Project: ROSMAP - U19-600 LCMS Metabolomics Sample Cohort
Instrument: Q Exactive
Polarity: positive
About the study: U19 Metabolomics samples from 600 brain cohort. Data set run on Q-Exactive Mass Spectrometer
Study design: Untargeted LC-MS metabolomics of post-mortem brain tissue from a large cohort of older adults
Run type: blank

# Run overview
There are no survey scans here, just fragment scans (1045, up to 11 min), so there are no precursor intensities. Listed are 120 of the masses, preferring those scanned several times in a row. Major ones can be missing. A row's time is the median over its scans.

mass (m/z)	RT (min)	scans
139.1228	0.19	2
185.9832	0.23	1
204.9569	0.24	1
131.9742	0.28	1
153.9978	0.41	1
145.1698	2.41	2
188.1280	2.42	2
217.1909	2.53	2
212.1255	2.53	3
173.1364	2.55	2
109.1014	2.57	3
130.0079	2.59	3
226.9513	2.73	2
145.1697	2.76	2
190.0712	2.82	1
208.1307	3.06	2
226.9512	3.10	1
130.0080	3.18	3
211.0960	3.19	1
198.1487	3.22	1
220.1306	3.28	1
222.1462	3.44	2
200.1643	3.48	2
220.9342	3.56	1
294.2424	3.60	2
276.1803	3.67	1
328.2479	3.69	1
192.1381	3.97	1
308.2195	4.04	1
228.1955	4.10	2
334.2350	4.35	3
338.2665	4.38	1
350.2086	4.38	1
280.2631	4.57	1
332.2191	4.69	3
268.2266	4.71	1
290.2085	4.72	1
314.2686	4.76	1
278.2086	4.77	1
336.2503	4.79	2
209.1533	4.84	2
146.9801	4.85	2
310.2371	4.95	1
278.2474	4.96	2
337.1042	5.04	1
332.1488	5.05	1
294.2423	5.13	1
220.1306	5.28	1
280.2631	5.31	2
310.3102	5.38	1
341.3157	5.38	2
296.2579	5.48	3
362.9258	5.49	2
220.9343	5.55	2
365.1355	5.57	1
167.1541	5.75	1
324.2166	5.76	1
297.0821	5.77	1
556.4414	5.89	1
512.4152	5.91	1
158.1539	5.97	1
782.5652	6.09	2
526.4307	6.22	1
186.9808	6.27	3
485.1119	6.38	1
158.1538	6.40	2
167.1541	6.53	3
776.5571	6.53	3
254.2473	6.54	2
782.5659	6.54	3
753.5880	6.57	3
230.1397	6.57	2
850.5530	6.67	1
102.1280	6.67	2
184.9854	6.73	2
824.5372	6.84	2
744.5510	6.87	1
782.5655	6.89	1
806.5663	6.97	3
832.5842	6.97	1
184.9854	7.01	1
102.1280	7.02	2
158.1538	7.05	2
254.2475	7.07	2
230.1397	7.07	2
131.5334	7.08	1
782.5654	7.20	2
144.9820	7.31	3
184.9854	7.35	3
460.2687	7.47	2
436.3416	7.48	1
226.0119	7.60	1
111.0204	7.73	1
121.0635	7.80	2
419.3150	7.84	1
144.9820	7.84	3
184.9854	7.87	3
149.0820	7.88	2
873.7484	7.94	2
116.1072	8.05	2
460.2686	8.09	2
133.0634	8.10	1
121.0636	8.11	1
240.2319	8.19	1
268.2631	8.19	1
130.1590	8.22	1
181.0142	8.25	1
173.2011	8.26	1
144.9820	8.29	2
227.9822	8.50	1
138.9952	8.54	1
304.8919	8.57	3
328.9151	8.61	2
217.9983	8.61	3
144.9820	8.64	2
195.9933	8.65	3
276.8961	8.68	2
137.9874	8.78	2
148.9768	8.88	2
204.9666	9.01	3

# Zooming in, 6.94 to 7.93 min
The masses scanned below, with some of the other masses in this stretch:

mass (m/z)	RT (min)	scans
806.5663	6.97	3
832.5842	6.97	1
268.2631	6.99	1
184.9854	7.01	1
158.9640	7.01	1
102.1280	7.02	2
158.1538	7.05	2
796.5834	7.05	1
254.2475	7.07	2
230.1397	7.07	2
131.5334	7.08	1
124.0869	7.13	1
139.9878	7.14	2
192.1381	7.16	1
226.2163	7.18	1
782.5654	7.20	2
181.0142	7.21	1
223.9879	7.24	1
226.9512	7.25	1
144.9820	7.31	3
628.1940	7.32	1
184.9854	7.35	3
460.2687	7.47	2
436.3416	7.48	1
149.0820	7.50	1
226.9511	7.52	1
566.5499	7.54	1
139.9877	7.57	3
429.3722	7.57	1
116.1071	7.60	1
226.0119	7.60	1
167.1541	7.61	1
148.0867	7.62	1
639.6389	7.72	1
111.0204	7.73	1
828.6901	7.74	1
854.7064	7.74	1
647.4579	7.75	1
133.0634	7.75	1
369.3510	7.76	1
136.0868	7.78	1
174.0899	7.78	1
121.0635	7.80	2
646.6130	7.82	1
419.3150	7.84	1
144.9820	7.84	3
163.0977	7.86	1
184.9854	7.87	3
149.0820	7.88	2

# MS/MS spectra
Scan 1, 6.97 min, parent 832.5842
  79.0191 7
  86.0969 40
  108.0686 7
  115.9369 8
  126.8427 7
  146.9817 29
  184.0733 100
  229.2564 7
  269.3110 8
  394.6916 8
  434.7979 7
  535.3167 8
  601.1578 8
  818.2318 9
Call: Likely formula C48H82NO8P ([M+H]+, ion C48H83NO8P+). This scan alone may not settle the call. Estimated probability 0.92.
Annotated peaks:
  86.0969: C5H12N+
  184.0733: C5H15NO4P+
  535.3167: C30H48O6P+

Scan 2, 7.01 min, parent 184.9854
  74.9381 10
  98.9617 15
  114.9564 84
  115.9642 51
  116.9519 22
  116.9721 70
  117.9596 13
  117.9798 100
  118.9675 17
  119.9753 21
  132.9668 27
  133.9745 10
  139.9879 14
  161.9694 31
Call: Reads as inorganic or metal-containing ion. This scan alone may not settle the call. Estimated probability 0.78.

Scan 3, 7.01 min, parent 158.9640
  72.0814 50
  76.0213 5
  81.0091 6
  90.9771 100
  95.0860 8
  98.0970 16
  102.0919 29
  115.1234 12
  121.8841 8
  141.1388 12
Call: Reads as salt cluster ion. This scan alone may not settle the call. Estimated probability 0.78.

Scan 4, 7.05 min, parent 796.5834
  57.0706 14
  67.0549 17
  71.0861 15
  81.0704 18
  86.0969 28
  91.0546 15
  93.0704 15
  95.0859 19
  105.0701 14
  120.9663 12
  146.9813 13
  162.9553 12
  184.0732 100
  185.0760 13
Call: Likely formula C45H82NO8P ([M+H]+, ion C45H83NO8P+). Estimated probability 0.83.
Annotated peaks:
  57.0706: C4H9+
  67.0549: C5H7+
  71.0861: C5H11+
  81.0704: C6H9+
  86.0969: C5H12N+
  91.0546: C7H7+
  93.0704: C7H9+
  95.0859: C7H11+
  105.0701: C8H9+
  184.0732: C5H15NO4P+

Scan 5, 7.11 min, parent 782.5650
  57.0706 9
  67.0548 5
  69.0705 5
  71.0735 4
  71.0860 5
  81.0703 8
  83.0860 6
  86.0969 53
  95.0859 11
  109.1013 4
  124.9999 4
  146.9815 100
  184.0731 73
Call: Likely formula C42H82NO8P ([M+Na]+, ion C42H82NNaO8P+). Estimated probability 0.75.
Annotated peaks:
  57.0706: C4H9+
  67.0548: C5H7+
  69.0705: C5H9+
  71.0860: C5H11+
  81.0703: C6H9+
  83.0860: C6H11+
  86.0969: C5H12N+
  95.0859: C7H11+
  109.1013: C8H13+
  146.9815: C2H5NaO4P+

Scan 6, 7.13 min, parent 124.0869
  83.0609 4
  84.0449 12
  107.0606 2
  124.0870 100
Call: Composition C6H10N3+; not identified further.

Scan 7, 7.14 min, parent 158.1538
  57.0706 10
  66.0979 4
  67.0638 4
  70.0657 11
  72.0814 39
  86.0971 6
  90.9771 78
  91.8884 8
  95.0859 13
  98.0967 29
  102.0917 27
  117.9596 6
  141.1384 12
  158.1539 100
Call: Likely formula C9H19NO ([M+H]+, ion C9H20NO+). Estimated probability 0.81.
Annotated peaks:
  57.0706: C4H9+ (loss of C5H11NO)
  70.0657: C4H8N+ (loss of C5H12O)
  72.0814: C4H10N+ (loss of C5H10O)
  86.0971: C5H12N+ (loss of C4H8O)
  95.0859: C7H11+
  98.0967: C6H12N+ (loss of C3H8O)
  102.0917: C5H12NO+ (loss of C4H8)
  158.1539: C9H20NO+ precursor

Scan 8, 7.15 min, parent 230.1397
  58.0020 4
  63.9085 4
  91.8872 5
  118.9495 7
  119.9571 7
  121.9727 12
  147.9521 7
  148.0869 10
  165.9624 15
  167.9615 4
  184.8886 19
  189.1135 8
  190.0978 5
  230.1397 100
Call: Composition C12H16N5+; not identified further. This scan alone may not settle the call.

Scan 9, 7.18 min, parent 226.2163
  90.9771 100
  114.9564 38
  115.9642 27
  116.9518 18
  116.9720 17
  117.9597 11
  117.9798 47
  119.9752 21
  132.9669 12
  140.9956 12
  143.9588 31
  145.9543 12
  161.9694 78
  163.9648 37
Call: Reads as inorganic or metal-containing ion. Estimated probability 0.80.

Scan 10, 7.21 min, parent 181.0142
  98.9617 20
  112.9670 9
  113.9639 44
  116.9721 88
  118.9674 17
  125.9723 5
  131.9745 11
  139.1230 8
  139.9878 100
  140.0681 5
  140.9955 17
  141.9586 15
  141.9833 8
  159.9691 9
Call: Reads as inorganic or metal-containing ion. Estimated probability 0.80.

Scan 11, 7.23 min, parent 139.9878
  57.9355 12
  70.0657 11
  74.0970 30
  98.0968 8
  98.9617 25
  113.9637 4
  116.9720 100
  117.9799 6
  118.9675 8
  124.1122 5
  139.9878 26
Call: Reads as inorganic or metal-containing ion. Estimated probability 0.80.

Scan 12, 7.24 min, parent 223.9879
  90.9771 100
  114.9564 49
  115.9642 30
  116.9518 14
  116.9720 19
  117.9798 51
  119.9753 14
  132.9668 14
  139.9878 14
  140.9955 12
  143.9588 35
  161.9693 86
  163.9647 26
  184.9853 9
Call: Reads as inorganic or metal-containing ion. Estimated probability 0.80.

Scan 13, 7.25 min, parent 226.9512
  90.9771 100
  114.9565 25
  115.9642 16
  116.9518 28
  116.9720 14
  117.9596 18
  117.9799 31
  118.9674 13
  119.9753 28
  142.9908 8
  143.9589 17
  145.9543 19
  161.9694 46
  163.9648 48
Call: Reads as salt cluster ion. Estimated probability 0.80.

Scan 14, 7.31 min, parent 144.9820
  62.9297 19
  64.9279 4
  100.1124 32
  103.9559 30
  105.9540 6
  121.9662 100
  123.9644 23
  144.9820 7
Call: Reads as inorganic or metal-containing ion. Estimated probability 0.80.

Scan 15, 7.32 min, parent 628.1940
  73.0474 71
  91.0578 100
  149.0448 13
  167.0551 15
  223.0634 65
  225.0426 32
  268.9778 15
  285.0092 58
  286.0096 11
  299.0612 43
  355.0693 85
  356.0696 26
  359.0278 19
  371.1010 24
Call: Reads as siloxane background ion. Estimated probability 0.95.

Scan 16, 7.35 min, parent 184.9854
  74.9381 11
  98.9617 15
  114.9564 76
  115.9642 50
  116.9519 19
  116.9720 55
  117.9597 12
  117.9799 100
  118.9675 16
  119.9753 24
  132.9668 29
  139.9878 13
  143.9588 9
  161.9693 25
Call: Reads as inorganic or metal-containing ion. This scan alone may not settle the call. Estimated probability 0.78.

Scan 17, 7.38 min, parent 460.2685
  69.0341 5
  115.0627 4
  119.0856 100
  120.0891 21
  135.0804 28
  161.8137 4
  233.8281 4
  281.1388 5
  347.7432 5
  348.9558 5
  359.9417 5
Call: Tentative composition C26H38NO6+. This scan alone may not settle the call. Estimated probability 0.70.
Annotated peaks:
  69.0341: C4H5O+
  119.0856: C9H11+
  135.0804: C9H11O+
  281.1388: C15H21O5+ (loss of C11H17NO)

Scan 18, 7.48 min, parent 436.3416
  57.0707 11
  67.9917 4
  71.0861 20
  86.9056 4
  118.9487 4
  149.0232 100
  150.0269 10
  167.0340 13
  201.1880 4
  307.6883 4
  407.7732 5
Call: Likely formula C26H42O4 ([M+NH4]+, ion C26H46NO4+). This scan alone may not settle the call. Estimated probability 0.87.
Annotated peaks:
  57.0707: C4H9+
  71.0861: C5H11+
  149.0232: C8H5O3+
  167.0340: C8H7O4+
Ranked candidates for C26H42O4 [M+NH4]+:
  Dinonyl phthalate, CCCCCCCCCOC(=O)c1ccccc1C(=O)OCCCCCCCCC (0.10)
  Octyl decyl phthalate, CCCCCCCCCCOC(=O)c1ccccc1C(=O)OCCCCCCCC (0.05)
  1-O-heptyl 2-O-undecyl benzene-1,2-dicarboxylate, CCCCCCCCCCCOC(=O)c1ccccc1C(=O)OCCCCCCC (0.03)
  bis(2-ethylheptyl) benzene-1,2-dicarboxylate, CCCCCC(CC)COC(=O)c1ccccc1C(=O)OCC(CC)CCCCC (0.03)
  none of these (0.79)

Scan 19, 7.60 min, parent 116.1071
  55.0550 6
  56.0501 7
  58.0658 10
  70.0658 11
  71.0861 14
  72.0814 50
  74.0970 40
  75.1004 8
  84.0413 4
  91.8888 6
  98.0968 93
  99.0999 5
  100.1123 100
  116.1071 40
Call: Composition C6H14NO+; not identified further. Estimated probability 1.00.
Annotated peaks:
  55.0550: C4H7+ (loss of C2H7NO)
  56.0501: C3H6N+ (loss of C3H8O)
  58.0658: C3H8N+ (loss of C3H6O)
  70.0658: C4H8N+ (loss of C2H6O)
  71.0861: C5H11+ (loss of CH3NO)
  72.0814: C4H10N+ (loss of C2H4O)
  74.0970: C4H12N+ (loss of C2H2O)
  98.0968: C6H12N+ (loss of H2O)
  116.1071: C6H14NO+ precursor

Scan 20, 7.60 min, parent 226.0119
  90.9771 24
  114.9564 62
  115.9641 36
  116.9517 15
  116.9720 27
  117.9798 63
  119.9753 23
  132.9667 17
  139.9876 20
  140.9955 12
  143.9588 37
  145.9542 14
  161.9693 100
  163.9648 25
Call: Reads as inorganic or metal-containing ion. Estimated probability 0.80.

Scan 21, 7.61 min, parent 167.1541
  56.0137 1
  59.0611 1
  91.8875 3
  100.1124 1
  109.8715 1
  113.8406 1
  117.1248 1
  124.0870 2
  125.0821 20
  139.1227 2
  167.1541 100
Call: Tentative composition C10H19N2+. This scan alone may not settle the call.

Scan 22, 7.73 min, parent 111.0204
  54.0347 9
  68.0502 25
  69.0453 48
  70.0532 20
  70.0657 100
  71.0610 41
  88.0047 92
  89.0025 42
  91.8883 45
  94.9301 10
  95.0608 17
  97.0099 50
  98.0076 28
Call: Formula: undetermined. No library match.

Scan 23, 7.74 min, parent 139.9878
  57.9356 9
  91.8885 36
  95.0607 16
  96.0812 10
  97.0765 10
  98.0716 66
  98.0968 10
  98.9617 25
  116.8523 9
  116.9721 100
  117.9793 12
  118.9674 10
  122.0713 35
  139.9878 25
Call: Reads as inorganic or metal-containing ion. This scan alone may not settle the call. Estimated probability 0.78.

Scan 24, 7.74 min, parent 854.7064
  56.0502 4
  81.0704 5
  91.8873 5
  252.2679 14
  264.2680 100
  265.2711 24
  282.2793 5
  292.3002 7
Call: Tentative composition C50H96NO9+. Estimated probability 0.66.
Annotated peaks:
  56.0502: C3H6N+
  81.0704: C6H9+
  252.2679: C17H34N+
  264.2680: C18H34N+
  282.2793: C18H36NO+
  292.3002: C20H38N+

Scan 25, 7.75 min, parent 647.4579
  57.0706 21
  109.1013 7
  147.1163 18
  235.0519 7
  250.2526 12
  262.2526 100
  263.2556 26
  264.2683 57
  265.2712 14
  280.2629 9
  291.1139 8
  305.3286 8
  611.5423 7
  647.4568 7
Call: Tentative composition C42H64O3P+. This spectrum alone may not be enough to confirm it. Much of the strong signal is not assigned to this ion.

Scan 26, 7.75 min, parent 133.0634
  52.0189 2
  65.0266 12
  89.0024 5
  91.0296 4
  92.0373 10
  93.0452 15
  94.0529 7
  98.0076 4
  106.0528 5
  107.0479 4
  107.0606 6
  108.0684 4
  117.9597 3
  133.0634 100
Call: Losses from the precursor: HCN to 106.0528. Formula: undetermined. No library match.

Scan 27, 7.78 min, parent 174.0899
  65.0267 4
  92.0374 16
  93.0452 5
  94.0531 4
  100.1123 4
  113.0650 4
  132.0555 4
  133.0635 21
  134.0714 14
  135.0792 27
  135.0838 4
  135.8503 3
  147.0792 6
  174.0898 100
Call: Losses from the precursor: HCN to 147.0792. Formula: undetermined. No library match.

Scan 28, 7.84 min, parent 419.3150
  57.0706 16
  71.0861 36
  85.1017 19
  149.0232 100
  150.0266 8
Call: Formula candidates: C26H43O4+ 0.90. The first would be C26H42O4 as [M+H]+. Assuming C26H43O4+: fragment formulas: 149.0232 C8H5O3+, 85.1017 C6H13+, 71.0861 C5H11+, 57.0706 C4H9+. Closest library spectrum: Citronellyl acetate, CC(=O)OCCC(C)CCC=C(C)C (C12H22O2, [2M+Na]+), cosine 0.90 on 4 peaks; too weak to name it.

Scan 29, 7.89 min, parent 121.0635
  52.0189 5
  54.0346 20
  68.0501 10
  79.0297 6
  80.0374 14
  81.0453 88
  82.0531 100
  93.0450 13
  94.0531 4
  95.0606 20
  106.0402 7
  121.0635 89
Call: Formula: undetermined. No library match.

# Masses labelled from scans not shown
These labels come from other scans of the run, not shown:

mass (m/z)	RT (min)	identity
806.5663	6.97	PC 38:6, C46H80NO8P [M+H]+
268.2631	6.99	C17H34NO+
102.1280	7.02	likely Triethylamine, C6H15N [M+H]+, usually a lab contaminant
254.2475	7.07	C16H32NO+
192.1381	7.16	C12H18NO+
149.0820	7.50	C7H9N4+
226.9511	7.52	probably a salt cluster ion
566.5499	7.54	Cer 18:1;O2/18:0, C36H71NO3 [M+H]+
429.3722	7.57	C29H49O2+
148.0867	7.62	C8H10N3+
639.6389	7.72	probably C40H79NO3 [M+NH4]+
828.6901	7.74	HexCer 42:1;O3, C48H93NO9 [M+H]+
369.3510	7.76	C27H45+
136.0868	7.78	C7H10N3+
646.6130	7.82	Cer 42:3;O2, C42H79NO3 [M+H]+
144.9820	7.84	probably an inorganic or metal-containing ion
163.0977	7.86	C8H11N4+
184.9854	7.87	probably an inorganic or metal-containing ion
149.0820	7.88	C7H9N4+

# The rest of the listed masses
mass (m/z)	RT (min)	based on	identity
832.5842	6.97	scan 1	probably C48H82NO8P [M+H]+
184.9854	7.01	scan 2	probably an inorganic or metal-containing ion
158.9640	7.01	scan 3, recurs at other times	probably a salt cluster ion (perhaps background, or a peak's tail)
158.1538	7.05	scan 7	probably C9H19NO [M+H]+
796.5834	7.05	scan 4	probably C45H82NO8P [M+H]+
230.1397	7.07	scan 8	probably C12H16N5+
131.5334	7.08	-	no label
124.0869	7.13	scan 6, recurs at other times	probably C6H10N3+ (perhaps background, or a peak's tail)
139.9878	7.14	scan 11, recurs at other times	probably an inorganic or metal-containing ion (perhaps background, or a peak's tail)
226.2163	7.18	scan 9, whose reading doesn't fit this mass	no label
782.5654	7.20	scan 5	probably C42H82NO8P [M+Na]+
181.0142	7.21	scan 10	probably an inorganic or metal-containing ion
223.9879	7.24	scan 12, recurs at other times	probably an inorganic or metal-containing ion (perhaps background, or a peak's tail)
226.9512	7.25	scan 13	probably a salt cluster ion
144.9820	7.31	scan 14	probably an inorganic or metal-containing ion
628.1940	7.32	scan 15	probably a siloxane background ion
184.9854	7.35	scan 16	probably an inorganic or metal-containing ion
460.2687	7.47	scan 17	tentatively C26H38NO6+
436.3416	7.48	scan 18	probably C26H42O4 [M+NH4]+
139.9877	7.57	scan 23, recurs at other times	probably an inorganic or metal-containing ion (perhaps background, or a peak's tail)
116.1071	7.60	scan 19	C6H14NO+
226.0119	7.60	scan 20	probably an inorganic or metal-containing ion
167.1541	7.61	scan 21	tentatively C10H19N2+
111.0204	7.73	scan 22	no label
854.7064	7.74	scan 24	tentatively C50H96NO9+
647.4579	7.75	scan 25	tentatively C42H64O3P+ (the spectrum may be mixed)
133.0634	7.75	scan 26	no label
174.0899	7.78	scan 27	no label
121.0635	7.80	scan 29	no label
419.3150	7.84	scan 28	no label